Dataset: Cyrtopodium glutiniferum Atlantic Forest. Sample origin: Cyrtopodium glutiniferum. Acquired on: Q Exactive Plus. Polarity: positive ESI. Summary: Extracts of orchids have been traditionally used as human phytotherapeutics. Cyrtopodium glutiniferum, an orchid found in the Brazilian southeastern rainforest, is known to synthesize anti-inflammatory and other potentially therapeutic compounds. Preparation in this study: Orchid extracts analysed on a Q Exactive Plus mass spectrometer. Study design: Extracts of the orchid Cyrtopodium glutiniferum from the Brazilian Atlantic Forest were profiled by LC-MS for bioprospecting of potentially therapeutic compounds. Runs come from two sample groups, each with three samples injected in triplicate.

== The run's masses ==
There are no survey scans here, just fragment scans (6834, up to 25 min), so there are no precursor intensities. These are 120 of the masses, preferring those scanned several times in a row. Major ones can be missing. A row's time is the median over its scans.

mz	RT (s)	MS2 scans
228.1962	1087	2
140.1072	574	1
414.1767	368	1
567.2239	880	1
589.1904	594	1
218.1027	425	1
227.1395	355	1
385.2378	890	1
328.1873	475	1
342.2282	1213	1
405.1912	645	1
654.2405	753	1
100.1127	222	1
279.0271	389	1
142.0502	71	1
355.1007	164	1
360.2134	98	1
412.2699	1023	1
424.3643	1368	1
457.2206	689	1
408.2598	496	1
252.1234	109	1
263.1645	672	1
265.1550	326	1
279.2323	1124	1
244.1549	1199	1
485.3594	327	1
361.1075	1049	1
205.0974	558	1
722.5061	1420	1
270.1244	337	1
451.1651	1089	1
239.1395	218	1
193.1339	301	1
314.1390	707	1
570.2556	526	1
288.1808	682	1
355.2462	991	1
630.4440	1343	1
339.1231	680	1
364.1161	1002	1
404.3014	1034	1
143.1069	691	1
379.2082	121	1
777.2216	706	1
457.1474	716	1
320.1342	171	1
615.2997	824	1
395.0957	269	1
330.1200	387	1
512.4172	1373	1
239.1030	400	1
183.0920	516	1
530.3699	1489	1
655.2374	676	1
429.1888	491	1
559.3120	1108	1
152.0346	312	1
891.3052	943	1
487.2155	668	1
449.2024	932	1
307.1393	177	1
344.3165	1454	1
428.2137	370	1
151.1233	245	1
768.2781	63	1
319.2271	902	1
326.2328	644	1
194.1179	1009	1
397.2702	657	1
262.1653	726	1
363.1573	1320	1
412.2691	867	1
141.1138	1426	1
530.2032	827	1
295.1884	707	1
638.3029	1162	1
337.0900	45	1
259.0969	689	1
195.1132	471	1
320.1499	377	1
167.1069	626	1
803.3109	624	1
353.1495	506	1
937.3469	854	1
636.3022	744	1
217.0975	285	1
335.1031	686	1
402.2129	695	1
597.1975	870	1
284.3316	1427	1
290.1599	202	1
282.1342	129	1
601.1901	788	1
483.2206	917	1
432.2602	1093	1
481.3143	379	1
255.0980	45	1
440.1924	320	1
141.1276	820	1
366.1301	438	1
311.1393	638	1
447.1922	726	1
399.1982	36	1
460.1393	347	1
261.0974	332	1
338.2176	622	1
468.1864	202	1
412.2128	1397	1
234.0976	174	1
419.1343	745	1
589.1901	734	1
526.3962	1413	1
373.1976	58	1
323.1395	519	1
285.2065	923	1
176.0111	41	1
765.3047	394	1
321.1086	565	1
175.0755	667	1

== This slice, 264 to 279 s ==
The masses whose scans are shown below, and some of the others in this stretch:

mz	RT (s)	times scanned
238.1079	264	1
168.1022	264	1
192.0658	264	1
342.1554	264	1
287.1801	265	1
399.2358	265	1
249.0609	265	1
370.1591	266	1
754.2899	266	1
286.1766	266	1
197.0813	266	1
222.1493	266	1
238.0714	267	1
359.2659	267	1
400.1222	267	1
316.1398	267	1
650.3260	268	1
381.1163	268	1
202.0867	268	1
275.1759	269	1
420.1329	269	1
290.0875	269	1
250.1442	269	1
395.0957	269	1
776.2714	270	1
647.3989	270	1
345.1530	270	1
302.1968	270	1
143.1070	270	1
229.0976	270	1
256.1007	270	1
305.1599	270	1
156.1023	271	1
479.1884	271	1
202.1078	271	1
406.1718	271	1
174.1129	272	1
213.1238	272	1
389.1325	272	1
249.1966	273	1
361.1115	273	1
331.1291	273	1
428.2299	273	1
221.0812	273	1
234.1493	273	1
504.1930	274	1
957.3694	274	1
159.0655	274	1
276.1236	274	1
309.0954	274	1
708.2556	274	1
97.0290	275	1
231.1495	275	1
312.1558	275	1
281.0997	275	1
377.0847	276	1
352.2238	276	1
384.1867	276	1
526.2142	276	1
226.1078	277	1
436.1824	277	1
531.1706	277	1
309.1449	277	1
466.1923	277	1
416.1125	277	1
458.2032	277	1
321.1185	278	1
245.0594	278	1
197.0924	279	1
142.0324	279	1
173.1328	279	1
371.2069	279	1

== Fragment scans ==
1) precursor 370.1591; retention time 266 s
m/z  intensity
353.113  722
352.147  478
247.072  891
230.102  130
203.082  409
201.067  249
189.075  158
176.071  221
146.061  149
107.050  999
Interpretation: Fragments with one fitting formula: 107.050 C7H7O+. No formula scored well. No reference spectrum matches.

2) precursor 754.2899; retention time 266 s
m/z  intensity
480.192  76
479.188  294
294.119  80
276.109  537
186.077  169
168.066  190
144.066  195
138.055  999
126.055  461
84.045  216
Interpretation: Tentatively CC(=O)NC1C(OC2C(CO)OC(O)C(NC(C)=O)C2OC(C)C(=O)O)OC(CO)C(OC2OC(CO)C(O)C(OC(C)C(=O)O)C2NC(C)=O)C1O or a related isomer (C30H49N3O20, [M+H-H2O]+). (p = 0.52). Class: Organooxygen compounds.
Assigned peaks:
- 479.188: C19H31N2O12+
- 294.119: C11H20NO8+
- 276.109: C11H18NO7+
- 186.077: C8H12NO4+
- 168.066: C8H10NO3+
- 144.066: C6H10NO3+
- 138.055: C7H8NO2+
- 126.055: C6H8NO2+
- 84.045: C4H6NO+
Candidates for C30H49N3O20 [M+H-H2O]+, with the chance of each:
- 17% CC(=O)NC1C(OC2C(CO)OC(O)C(NC(C)=O)C2OC(C)C(=O)O)OC(CO)C(OC2OC(CO)C(O)C(OC(C)C(=O)O)C2NC(C)=O)C1O
- 83% none of these

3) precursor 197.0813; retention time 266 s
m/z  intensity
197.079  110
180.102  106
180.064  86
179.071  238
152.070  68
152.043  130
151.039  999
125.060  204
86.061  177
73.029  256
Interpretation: Ion C10H13O4+, likely [M+H]+ of C10H12O4; structure open. (p = 0.81).
Assigned peaks:
- 179.071: C10H11O3+ (H2O lost)
- 151.039: C8H7O3+ (C2H6O lost)
- 125.060: C7H9O2+ (C3H4O2 lost)
- 73.029: C3H5O2+ (C7H8O2 lost)
Candidates for C10H12O4 [M+H]+, with the chance of each:
- 10% beta-Hydroxypropiovanillone, COc1cc(C(=O)CCO)ccc1O
- 90% none of these

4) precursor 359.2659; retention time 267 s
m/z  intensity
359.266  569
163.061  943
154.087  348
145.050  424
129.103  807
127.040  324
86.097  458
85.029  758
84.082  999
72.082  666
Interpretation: Fragments with one fitting formula: 154.087 C8H12NO2+, 145.050 C6H9O4+, 129.103 C6H13N2O+, 127.040 C6H7O3+, 86.097 C5H12N+, 85.029 C4H5O2+, 84.082 C5H10N+, 72.082 C4H10N+. Possible markers: 86.097 (leucine or isoleucine immonium), 84.082 (lysine or pipecolate immonium). No formula scored well. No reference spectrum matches.

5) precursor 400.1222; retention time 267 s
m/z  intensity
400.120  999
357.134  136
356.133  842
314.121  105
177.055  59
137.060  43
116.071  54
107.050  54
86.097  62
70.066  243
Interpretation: Precursor loses CO2 to 356.133, C3H2O3 to 314.121. Fragments with one fitting formula: 116.071 C5H10NO2+, 107.050 C7H7O+, 86.097 C5H12N+. Tentative formulas, best first: C15H23NNaO10+ 0.36. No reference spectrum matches.

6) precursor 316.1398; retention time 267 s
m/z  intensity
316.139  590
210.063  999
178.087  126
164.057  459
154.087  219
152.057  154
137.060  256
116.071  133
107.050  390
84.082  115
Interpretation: Ion formula probably C14H22NO7+. (p = 0.65).
Assigned peaks:
- 316.139: C14H22NO7+ (precursor)
- 210.063: C6H12NO7+ (C8H10 lost)
- 178.087: C10H12NO2+ (C4H10O5 lost)
- 164.057: C5H10NO5+ (C9H12O2 lost)
- 154.087: C8H12NO2+ (C6H10O5 lost)
- 152.057: C4H10NO5+ (C10H12O2 lost)
- 137.060: C8H9O2+ (C6H13NO5 lost)
- 116.071: C5H10NO2+
- 107.050: C7H7O+
- 84.082: C5H10N+

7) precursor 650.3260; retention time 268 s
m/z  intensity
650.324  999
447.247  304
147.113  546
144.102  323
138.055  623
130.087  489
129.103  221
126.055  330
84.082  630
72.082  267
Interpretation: Ion formula probably C27H48N5O13+. (p = 0.51).
Assigned peaks:
- 650.324: C27H48N5O13+ (precursor)
- 447.247: C19H35N4O8+
- 147.113: C6H15N2O2+
- 144.102: C7H14NO2+
- 138.055: C7H8NO2+
- 130.087: C6H12NO2+
- 129.103: C6H13N2O+
- 126.055: C6H8NO2+
- 84.082: C5H10N+
- 72.082: C4H10N+

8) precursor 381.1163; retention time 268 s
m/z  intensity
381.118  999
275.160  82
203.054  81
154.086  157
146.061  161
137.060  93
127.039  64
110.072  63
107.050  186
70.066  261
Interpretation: Fragments with one fitting formula: 127.039 C6H7O3+, 110.072 C5H8N3+, 107.050 C7H7O+, 70.066 C4H8N+. Possible markers: 110.072 (histidine immonium), 70.066 (proline immonium). No formula scored well. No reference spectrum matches.

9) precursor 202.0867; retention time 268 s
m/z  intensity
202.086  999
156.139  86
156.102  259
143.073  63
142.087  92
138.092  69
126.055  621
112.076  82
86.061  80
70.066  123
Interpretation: Ion C12H12NO2+, likely [M+H]+ of C12H11NO2; structure open. (p = 0.77).
Assigned peaks:
- 202.086: C12H12NO2+ (precursor)
- 143.073: C10H9N+•
- 126.055: C6H8NO2+ (C6H4 lost)
- 86.061: C4H8NO+ (C8H4O lost)
- 70.066: C4H8N+ (C8H4O2 lost)

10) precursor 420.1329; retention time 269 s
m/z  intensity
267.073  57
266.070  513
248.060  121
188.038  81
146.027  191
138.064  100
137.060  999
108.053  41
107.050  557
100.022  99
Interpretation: Ion C17H26NO9S+, likely [M+H]+ of C17H25NO9S; structure open. (p = 0.89).
Assigned peaks:
- 266.070: C9H16NO6S+ (C8H10O3 lost)
- 248.060: C9H14NO5S+ (C8H12O4 lost)
- 188.038: C7H10NO3S+
- 146.027: C5H8NO2S+
- 137.060: C8H9O2+
- 107.050: C7H7O+
- 100.022: C4H6NS+

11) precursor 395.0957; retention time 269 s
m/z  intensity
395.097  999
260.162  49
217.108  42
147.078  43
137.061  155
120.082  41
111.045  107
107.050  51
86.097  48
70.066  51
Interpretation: Fragments with one fitting formula: 147.078 C5H11N2O3+, 137.061 C8H9O2+, 120.082 C8H10N+, 111.045 C6H7O2+, 107.050 C7H7O+, 86.097 C5H12N+. Possible markers: 120.082 (phenylalanine immonium), 86.097 (leucine or isoleucine immonium). No formula scored well. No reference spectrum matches.

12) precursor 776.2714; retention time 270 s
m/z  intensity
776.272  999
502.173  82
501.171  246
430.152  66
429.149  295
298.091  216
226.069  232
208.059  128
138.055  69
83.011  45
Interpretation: Ion formula probably C30H47N3NaO19+. (p = 0.54).
Assigned peaks:
- 776.272: C30H47N3NaO19+ (precursor)
- 501.171: C19H30N2NaO12+
- 429.149: C16H26N2NaO10+
- 298.091: C11H17NNaO7+
- 208.059: C8H11NNaO4+
- 138.055: C7H8NO2+
- 83.011: C2H4NaO2+
Candidates for C30H47N3O19 [M+Na]+, with the chance of each:
- 15% CC(=O)NC1C(OC2C3COC(O3)C(NC(C)=O)C2OC(C)C(=O)O)OC(CO)C(OC2OC(CO)C(O)C(OC(C)C(=O)O)C2NC(C)=O)C1O (in silico)
- 85% none of these

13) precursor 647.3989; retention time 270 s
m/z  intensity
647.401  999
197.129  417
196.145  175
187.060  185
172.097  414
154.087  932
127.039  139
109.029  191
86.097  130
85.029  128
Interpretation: Fragments with one fitting formula: 172.097 C8H14NO3+, 154.087 C8H12NO2+, 127.039 C6H7O3+, 109.029 C6H5O2+, 86.097 C5H12N+, 85.029 C4H5O2+. No formula scored well. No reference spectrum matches.

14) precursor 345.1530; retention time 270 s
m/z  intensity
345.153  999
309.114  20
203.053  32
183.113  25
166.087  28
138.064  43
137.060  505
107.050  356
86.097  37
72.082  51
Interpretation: Ion C14H26NaO8+, likely [M+Na]+ of C14H26O8; structure open. (p = 0.80).
Assigned peaks:
- 345.153: C14H26NaO8+ (precursor)
- 203.053: C6H12NaO6+ (C8H14O2 lost)
- 137.060: C8H9O2+
- 107.050: C7H7O+

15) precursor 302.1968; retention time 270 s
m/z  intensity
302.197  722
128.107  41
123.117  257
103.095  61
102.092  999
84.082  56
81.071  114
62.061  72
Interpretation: Tentatively CC1(C)CC(OC(=O)CCC(=O)O)CC(C)(C)N1CCO (C15H27NO5, [M+H]+). (p = 0.53).
Assigned peaks:
- 302.197: C15H28NO5+ (precursor)
- 128.107: C7H14NO+ (C8H14O4 lost)
- 123.117: C9H15+ (C6H13NO5 lost)
- 102.092: C5H12NO+
- 84.082: C5H10N+
- 81.071: C6H9+
- 62.061: C2H8NO+
Candidates for C15H27NO5 [M+H]+, with the chance of each:
- 53% CC1(C)CC(OC(=O)CCC(=O)O)CC(C)(C)N1CCO
- 5% CC1(C)CC(O)CC(C)(C)N1CCOC(=O)CCC(=O)O
- 4% CCON1C(C)(C)CC(OC(=O)CCC(=O)O)CC1(C)C
- 3% CC(O)N1C(C)(C)CC(OC(=O)CCC(=O)O)CC1(C)C
- 35% none of these

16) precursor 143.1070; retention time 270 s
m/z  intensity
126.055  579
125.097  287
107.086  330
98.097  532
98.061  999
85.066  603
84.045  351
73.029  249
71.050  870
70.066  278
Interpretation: Precursor loses H2O to 125.097, 2 H2O to 107.086. Fragments with one fitting formula: 125.097 C8H13O+, 98.097 C6H12N+, 98.061 C5H8NO+, 85.066 C5H9O+, 84.045 C4H6NO+, 73.029 C3H5O2+, 71.050 C4H7O+, 70.066 C4H8N+. Possible markers: 84.045 (glutamate or glutamine fragment), 70.066 (proline immonium). No formula scored well. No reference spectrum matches.

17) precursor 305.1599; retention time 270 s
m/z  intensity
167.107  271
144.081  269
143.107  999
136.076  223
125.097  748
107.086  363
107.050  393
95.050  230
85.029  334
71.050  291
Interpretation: Precursor loses C6H10O5 to 143.107, C6H12O6 to 125.097. Fragments with one fitting formula: 144.081 C10H10N+, 143.107 C8H15O2+, 136.076 C8H10NO+, 125.097 C8H13O+, 107.086 C8H11+, 95.050 C6H7O+, 85.029 C4H5O2+. Possible markers: 136.076 (tyrosine immonium). No formula scored well. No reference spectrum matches.

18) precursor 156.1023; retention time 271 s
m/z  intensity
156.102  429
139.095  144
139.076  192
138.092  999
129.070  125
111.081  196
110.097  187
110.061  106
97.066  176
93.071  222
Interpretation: The ion is C8H14NO2+. A better scan would help confirm this. (p = 0.98).
Assigned peaks:
- 156.102: C8H14NO2+ (precursor)
- 139.076: C8H11O2+ (NH3 lost)
- 138.092: C8H12NO+ (H2O lost)
- 111.081: C7H11O+ (CH3NO lost)
- 110.097: C7H12N+ (CH2O2 lost)
- 110.061: C6H8NO+ (C2H6O lost)
- 97.066: C6H9O+ (C2H5NO lost)
- 93.071: C7H9+ (CH5NO2 lost)

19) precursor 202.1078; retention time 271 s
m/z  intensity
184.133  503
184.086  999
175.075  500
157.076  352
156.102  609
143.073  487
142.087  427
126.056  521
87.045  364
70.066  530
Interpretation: Ion formula probably C9H16NO4+. (p = 0.88).
Assigned peaks:
- 156.102: C8H14NO2+ (CH2O2 lost)
- 142.087: C7H12NO2+ (C2H4O2 lost)
- 126.056: C6H8NO2+ (C3H8O2 lost)
- 87.045: C4H7O2+ (C5H9NO2 lost)
- 70.066: C4H8N+ (C5H8O4 lost)

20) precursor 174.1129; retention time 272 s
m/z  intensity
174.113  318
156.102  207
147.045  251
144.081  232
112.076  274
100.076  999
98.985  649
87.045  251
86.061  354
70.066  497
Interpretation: Ion C8H16NO3+, likely [M+H]+ of C8H15NO3; structure open. (p = 0.83).
Assigned peaks:
- 174.113: C8H16NO3+ (precursor)
- 156.102: C8H14NO2+ (H2O lost)
- 112.076: C6H10NO+ (C2H6O2 lost)
- 100.076: C5H10NO+ (C3H6O2 lost)
- 87.045: C4H7O2+ (C4H9NO lost)
- 86.061: C4H8NO+ (C4H8O2 lost)
- 70.066: C4H8N+ (C4H8O3 lost)

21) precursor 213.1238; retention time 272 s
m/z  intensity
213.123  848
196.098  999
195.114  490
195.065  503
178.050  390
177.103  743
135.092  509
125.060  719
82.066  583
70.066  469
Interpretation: The ion is C10H17N2O3+. (p = 0.99).
Assigned peaks:
- 213.123: C10H17N2O3+ (precursor)
- 196.098: C10H14NO3+ (NH3 lost)
- 195.114: C10H15N2O2+ (H2O lost)
- 177.103: C10H13N2O+ (2 H2O lost)
- 135.092: C8H11N2+ (C2H6O3 lost)
- 125.060: C7H9O2+ (C3H8N2O lost)
- 82.066: C5H8N+ (C5H9NO3 lost)
- 70.066: C4H8N+ (C6H9NO3 lost)

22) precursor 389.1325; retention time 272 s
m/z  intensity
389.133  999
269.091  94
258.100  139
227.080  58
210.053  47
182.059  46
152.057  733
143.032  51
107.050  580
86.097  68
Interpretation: Ion formula probably C17H22N2NaO7+. Another ion of the same compound would help confirm this. (p = 0.62).
Assigned peaks:
- 389.133: C17H22N2NaO7+ (precursor)
- 269.091: C13H14N2NaO3+ (C4H8O4 lost)
- 258.100: C12H15N2NaO3+•
- 227.080: C11H12N2NaO2+ (C6H10O5 lost)
- 210.053: C11H9NNaO2+ (C6H13NO5 lost)
- 182.059: C10H9NNaO+
- 143.032: C4H8NaO4+
- 107.050: C7H7O+
- 86.097: C5H12N+

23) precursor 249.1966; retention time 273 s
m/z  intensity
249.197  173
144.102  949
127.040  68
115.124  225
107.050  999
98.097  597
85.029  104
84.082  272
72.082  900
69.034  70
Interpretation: Ion C15H25N2O+, likely [M+H]+ of C15H24N2O; structure open. (p = 0.73).
Assigned peaks:
- 249.197: C15H25N2O+ (precursor)
- 115.124: C6H15N2+ (C9H10O lost)
- 107.050: C7H7O+ (C8H18N2 lost)
- 98.097: C6H12N+ (C9H13NO lost)
- 84.082: C5H10N+ (C10H15NO lost)
- 72.082: C4H10N+ (C11H15NO lost)
- 69.034: C4H5O+ (C11H20N2 lost)

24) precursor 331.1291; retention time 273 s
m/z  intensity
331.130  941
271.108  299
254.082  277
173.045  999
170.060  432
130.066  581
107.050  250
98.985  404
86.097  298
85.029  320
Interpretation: Precursor loses C2H4O2 to 271.108. Tentative formulas, best first: C17H19N2O5+ 0.89. The first would be C17H18N2O5 as [M+H]+. If C17H19N2O5+: assigned product ions: 271.108 C15H15N2O3+, 254.082 C15H12NO3+, 173.045 C7H9O5+, 170.060 C11H8NO+, 130.066 C9H8N+, 107.050 C7H7O+, 86.097 C5H12N+, 85.029 C4H5O2+. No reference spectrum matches.

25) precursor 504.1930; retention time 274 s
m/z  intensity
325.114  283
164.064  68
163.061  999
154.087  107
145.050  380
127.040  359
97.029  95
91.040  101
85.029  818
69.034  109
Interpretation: Ion formula probably C18H34NO15+. (p = 0.79).
Assigned peaks:
- 325.114: C12H21O10+ (C6H13NO5 lost)
- 163.061: C6H11O5+
- 154.087: C8H12NO2+
- 145.050: C6H9O4+
- 127.040: C6H7O3+
- 97.029: C5H5O2+
- 91.040: C3H7O3+
- 85.029: C4H5O2+
- 69.034: C4H5O+

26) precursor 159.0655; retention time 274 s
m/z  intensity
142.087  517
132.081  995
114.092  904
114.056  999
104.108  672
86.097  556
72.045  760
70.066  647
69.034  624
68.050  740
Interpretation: Fragments with one fitting formula: 114.056 C5H8NO2+. No formula scored well. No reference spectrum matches.

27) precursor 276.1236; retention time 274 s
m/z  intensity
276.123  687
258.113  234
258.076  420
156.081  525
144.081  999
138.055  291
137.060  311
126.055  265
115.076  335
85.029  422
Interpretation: The ion is C15H18NO4+. (p = 1.00).
Assigned peaks:
- 276.123: C15H18NO4+ (precursor)
- 258.113: C15H16NO3+ (H2O lost)
- 156.081: C11H10N+ (C4H8O4 lost)
- 144.081: C10H10N+ (C5H8O4 lost)
- 138.055: C7H8NO2+ (C8H10O2 lost)
- 137.060: C8H9O2+ (C7H9NO2 lost)
- 126.055: C6H8NO2+ (C9H10O2 lost)
- 115.076: C6H11O2+ (C9H7NO2 lost)
- 85.029: C4H5O2+ (C11H13NO2 lost)

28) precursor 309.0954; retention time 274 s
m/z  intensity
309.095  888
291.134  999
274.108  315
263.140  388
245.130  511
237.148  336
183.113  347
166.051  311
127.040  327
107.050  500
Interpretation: Fragments with one fitting formula: 127.040 C6H7O3+, 107.050 C7H7O+. No formula scored well. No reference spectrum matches.

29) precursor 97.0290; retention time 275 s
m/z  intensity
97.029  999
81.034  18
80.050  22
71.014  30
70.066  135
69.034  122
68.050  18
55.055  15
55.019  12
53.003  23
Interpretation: Precursor loses CO to 69.034. Fragments with one fitting formula: 81.034 C5H5O+, 71.014 C3H3O2+, 69.034 C4H5O+. No formula scored well. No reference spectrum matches.

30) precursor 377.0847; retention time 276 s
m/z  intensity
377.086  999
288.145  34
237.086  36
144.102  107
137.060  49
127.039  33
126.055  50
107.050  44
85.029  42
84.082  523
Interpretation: Fragments with one fitting formula: 144.102 C7H14NO2+, 127.039 C6H7O3+, 126.055 C6H8NO2+, 107.050 C7H7O+, 85.029 C4H5O2+, 84.082 C5H10N+. Possible markers: 84.082 (lysine or pipecolate immonium). No formula scored well. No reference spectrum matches.

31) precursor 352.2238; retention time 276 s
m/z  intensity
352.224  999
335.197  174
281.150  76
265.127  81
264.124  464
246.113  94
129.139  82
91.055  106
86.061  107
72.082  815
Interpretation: Ion C18H30N3O4+, likely [M+H]+ of C18H29N3O4; structure open. (p = 0.99).
Assigned peaks:
- 352.224: C18H30N3O4+ (precursor)
- 335.197: C18H27N2O4+ (NH3 lost)
- 281.150: C14H21N2O4+ (C4H9N lost)
- 264.124: C14H18NO4+ (C4H12N2 lost)
- 129.139: C7H17N2+
- 91.055: C7H7+
- 86.061: C4H8NO+
- 72.082: C4H10N+

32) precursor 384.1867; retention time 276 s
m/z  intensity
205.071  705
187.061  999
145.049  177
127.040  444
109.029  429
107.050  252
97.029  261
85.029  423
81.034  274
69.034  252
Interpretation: Ion C15H30NO10+, likely [M+NH4]+ of C15H26O10; structure open. (p = 0.88).
Assigned peaks:
- 205.071: C8H13O6+ (C7H17NO4 lost)
- 187.061: C8H11O5+
- 145.049: C6H9O4+
- 127.040: C6H7O3+
- 109.029: C6H5O2+
- 107.050: C7H7O+
- 97.029: C5H5O2+
- 85.029: C4H5O2+
- 81.034: C5H5O+
- 69.034: C4H5O+

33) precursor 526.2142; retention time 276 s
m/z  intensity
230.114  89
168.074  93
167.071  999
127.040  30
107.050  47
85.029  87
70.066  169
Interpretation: Ion C21H36NO14+, likely [M+NH4]+ of C21H32O14; structure open. (p = 0.98).
Assigned peaks:
- 167.071: C9H11O3+
- 107.050: C7H7O+
- 85.029: C4H5O2+

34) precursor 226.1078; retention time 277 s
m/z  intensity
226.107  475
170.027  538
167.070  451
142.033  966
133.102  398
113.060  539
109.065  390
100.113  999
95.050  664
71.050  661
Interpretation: Ion C11H16NO4+, likely [M+H]+ of C11H15NO4; structure open. (p = 0.83).
Assigned peaks:
- 226.107: C11H16NO4+ (precursor)
- 167.070: C9H11O3+ (C2H5NO lost)
- 133.102: C10H13+ (CH3NO4 lost)
- 113.060: C6H9O2+ (C5H7NO2 lost)
- 109.065: C7H9O+ (C4H7NO3 lost)
- 95.050: C6H7O+ (C5H9NO3 lost)
- 71.050: C4H7O+ (C7H9NO3 lost)

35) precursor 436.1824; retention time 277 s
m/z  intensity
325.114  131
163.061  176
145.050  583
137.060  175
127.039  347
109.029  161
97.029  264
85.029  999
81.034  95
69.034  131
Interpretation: The ion is C18H30NO11+. (p = 1.00). Class: Phenol ethers.
Assigned peaks:
- 325.114: C12H21O10+ (C6H9NO lost)
- 163.061: C6H11O5+
- 145.050: C6H9O4+
- 137.060: C8H9O2+
- 127.039: C6H7O3+
- 109.029: C6H5O2+
- 97.029: C5H5O2+
- 85.029: C4H5O2+
- 81.034: C5H5O+
- 69.034: C4H5O+

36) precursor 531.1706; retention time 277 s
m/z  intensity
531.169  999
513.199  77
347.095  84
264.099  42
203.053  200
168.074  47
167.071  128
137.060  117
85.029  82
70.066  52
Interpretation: Appears at about the same time as scan 33, and together they fit one molecule, C21H32O14, as [M+NH4]+ there and [M+Na]+ here. Without that clue: Fragments with one fitting formula: 137.060 C8H9O2+, 85.029 C4H5O2+, 70.066 C4H8N+. Possible markers: 70.066 (proline immonium). No formula scored well. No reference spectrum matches.

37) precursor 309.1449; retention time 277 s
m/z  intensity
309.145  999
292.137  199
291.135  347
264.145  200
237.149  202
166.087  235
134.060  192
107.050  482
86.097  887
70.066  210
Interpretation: The ion is C15H21N2O5+. (p = 0.99). Class: Carboxylic acids and derivatives.
Assigned peaks:
- 309.145: C15H21N2O5+ (precursor)
- 291.135: C15H19N2O4+ (H2O lost)
- 237.149: C14H21O3+ (CN2O2 lost)
- 166.087: C9H12NO2+ (C6H9NO3 lost)
- 134.060: C8H8NO+ (C7H13NO4 lost)
- 107.050: C7H7O+
- 86.097: C5H12N+
- 70.066: C4H8N+

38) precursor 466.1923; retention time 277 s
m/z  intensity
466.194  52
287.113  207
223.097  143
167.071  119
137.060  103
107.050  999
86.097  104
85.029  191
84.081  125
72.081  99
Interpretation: Ion C19H32NO12+, likely [M+NH4]+ of C19H28O12; structure open. (p = 0.99).
Assigned peaks:
- 466.194: C19H32NO12+ (precursor)
- 287.113: C13H19O7+ (C6H13NO5 lost)
- 223.097: C12H15O4+
- 167.071: C9H11O3+
- 137.060: C8H9O2+
- 107.050: C7H7O+
- 85.029: C4H5O2+

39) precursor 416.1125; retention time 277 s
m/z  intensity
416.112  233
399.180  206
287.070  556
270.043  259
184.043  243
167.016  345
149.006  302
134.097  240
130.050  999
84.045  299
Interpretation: Tentatively Glut-bsq conjugate, NC(CCC(=O)NC(CSc1cc(O)ccc1O)C(=O)NCC(=O)O)C(=O)O or a related isomer (C16H21N3O8S, [M+H]+). (p = 0.51). Class: Carboxylic acids and derivatives.
Assigned peaks:
- 416.112: C16H22N3O8S+ (precursor)
- 287.070: C11H15N2O5S+ (C5H7NO3 lost)
- 184.043: C8H10NO2S+
- 167.016: C8H7O2S+
- 149.006: C8H5OS+
- 134.097: C9H12N+
- 130.050: C5H8NO3+
- 84.045: C4H6NO+
Candidates for C16H21N3O8S [M+H]+, with the chance of each:
- 37% Glut-bsq conjugate, NC(CCC(=O)NC(CSc1cc(O)ccc1O)C(=O)NCC(=O)O)C(=O)O
- 4% NC(CCC(=O)NC(CSc1ccc(O)c(O)c1)C(=O)NCC(=O)O)C(=O)O (in silico)
- 59% none of these

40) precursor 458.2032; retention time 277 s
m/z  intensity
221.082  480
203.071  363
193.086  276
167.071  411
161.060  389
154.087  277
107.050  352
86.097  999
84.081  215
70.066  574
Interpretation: Ion formula probably C21H32NO10+. Another ion of the same compound would help confirm this. (p = 0.66).
Assigned peaks:
- 221.082: C12H13O4+
- 203.071: C12H11O3+
- 193.086: C11H13O3+
- 167.071: C9H11O3+
- 161.060: C10H9O2+
- 154.087: C8H12NO2+
- 107.050: C7H7O+

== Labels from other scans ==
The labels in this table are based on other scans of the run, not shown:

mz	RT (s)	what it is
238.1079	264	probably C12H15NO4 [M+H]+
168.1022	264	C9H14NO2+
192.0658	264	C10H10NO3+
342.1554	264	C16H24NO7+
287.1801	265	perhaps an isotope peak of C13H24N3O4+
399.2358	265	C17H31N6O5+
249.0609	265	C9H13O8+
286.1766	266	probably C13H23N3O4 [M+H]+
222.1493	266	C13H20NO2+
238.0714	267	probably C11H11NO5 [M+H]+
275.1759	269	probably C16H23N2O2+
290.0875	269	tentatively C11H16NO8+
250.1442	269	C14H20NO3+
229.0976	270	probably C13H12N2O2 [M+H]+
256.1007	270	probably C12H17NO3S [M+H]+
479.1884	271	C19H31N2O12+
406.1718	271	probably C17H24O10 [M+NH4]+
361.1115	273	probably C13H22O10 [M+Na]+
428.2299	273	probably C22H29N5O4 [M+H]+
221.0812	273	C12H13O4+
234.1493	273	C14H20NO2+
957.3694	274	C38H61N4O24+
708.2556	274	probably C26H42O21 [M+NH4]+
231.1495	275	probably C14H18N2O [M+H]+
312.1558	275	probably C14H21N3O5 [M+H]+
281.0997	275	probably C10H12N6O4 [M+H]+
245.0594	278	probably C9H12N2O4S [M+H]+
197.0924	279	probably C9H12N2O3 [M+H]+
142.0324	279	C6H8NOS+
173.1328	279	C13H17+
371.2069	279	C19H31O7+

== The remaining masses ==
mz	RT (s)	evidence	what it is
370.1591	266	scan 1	unknown
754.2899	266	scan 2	tentatively CC(=O)NC1C(OC2C(CO)OC(O)C(NC(C)=O)C2OC(C)C(=O)O)OC(CO)C(OC2OC(CO)C(O)C(OC(C)C(=O)O)C2NC(C)=O)C1O or an isomer, C30H49N3O20 [M+H-H2O]+
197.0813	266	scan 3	probably C10H12O4 [M+H]+
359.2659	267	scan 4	unknown
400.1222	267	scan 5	unknown
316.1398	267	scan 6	tentatively C14H22NO7+
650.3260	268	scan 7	tentatively C27H48N5O13+
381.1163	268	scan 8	unknown
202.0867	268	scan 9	probably C12H11NO2 [M+H]+
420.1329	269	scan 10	probably C17H25NO9S [M+H]+
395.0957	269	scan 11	unknown
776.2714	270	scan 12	tentatively C30H47N3NaO19+
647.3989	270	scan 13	unknown
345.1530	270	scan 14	probably C14H26O8 [M+Na]+
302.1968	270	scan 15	tentatively CC1(C)CC(OC(=O)CCC(=O)O)CC(C)(C)N1CCO, C15H27NO5 [M+H]+, usually a lab contaminant
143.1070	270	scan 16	unknown
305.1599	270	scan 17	unknown
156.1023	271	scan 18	probably C8H14NO2+
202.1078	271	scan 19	tentatively C9H16NO4+
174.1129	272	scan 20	probably C8H15NO3 [M+H]+
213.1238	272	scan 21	C10H17N2O3+
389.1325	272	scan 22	tentatively C17H22N2NaO7+
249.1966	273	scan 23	probably C15H24N2O [M+H]+
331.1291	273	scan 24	unknown
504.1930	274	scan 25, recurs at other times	tentatively C18H34NO15+ (perhaps background, or a peak's tail)
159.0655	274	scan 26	unknown
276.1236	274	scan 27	C15H18NO4+
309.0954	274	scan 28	unknown
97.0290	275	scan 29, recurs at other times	unknown (perhaps background, or a peak's tail)
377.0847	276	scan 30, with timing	probably [M+K]+ of the molecule that gives 361.1115 (C13H22O10)
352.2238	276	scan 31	probably C18H29N3O4 [M+H]+
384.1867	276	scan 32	probably C15H26O10 [M+NH4]+
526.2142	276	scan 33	probably C21H32O14 [M+NH4]+
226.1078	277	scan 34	probably C11H15NO4 [M+H]+
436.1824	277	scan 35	C18H30NO11+
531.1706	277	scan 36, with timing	probably [M+Na]+ of the molecule that gives 526.2142 (C21H32O14)
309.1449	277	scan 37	C15H21N2O5+
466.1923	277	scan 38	probably C19H28O12 [M+NH4]+
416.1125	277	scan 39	tentatively Glut-bsq conjugate or an isomer, C16H21N3O8S [M+H]+
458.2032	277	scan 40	tentatively C21H32NO10+
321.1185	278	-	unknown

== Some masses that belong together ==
- At 273 s, 2 masses probably come from one molecule, C13H22O10: 361.1115 [M+Na]+ and 377.0847 [M+K]+.
- At 276 s, 2 masses probably come from one molecule, C21H32O14: 526.2142 [M+NH4]+ and 531.1706 [M+Na]+.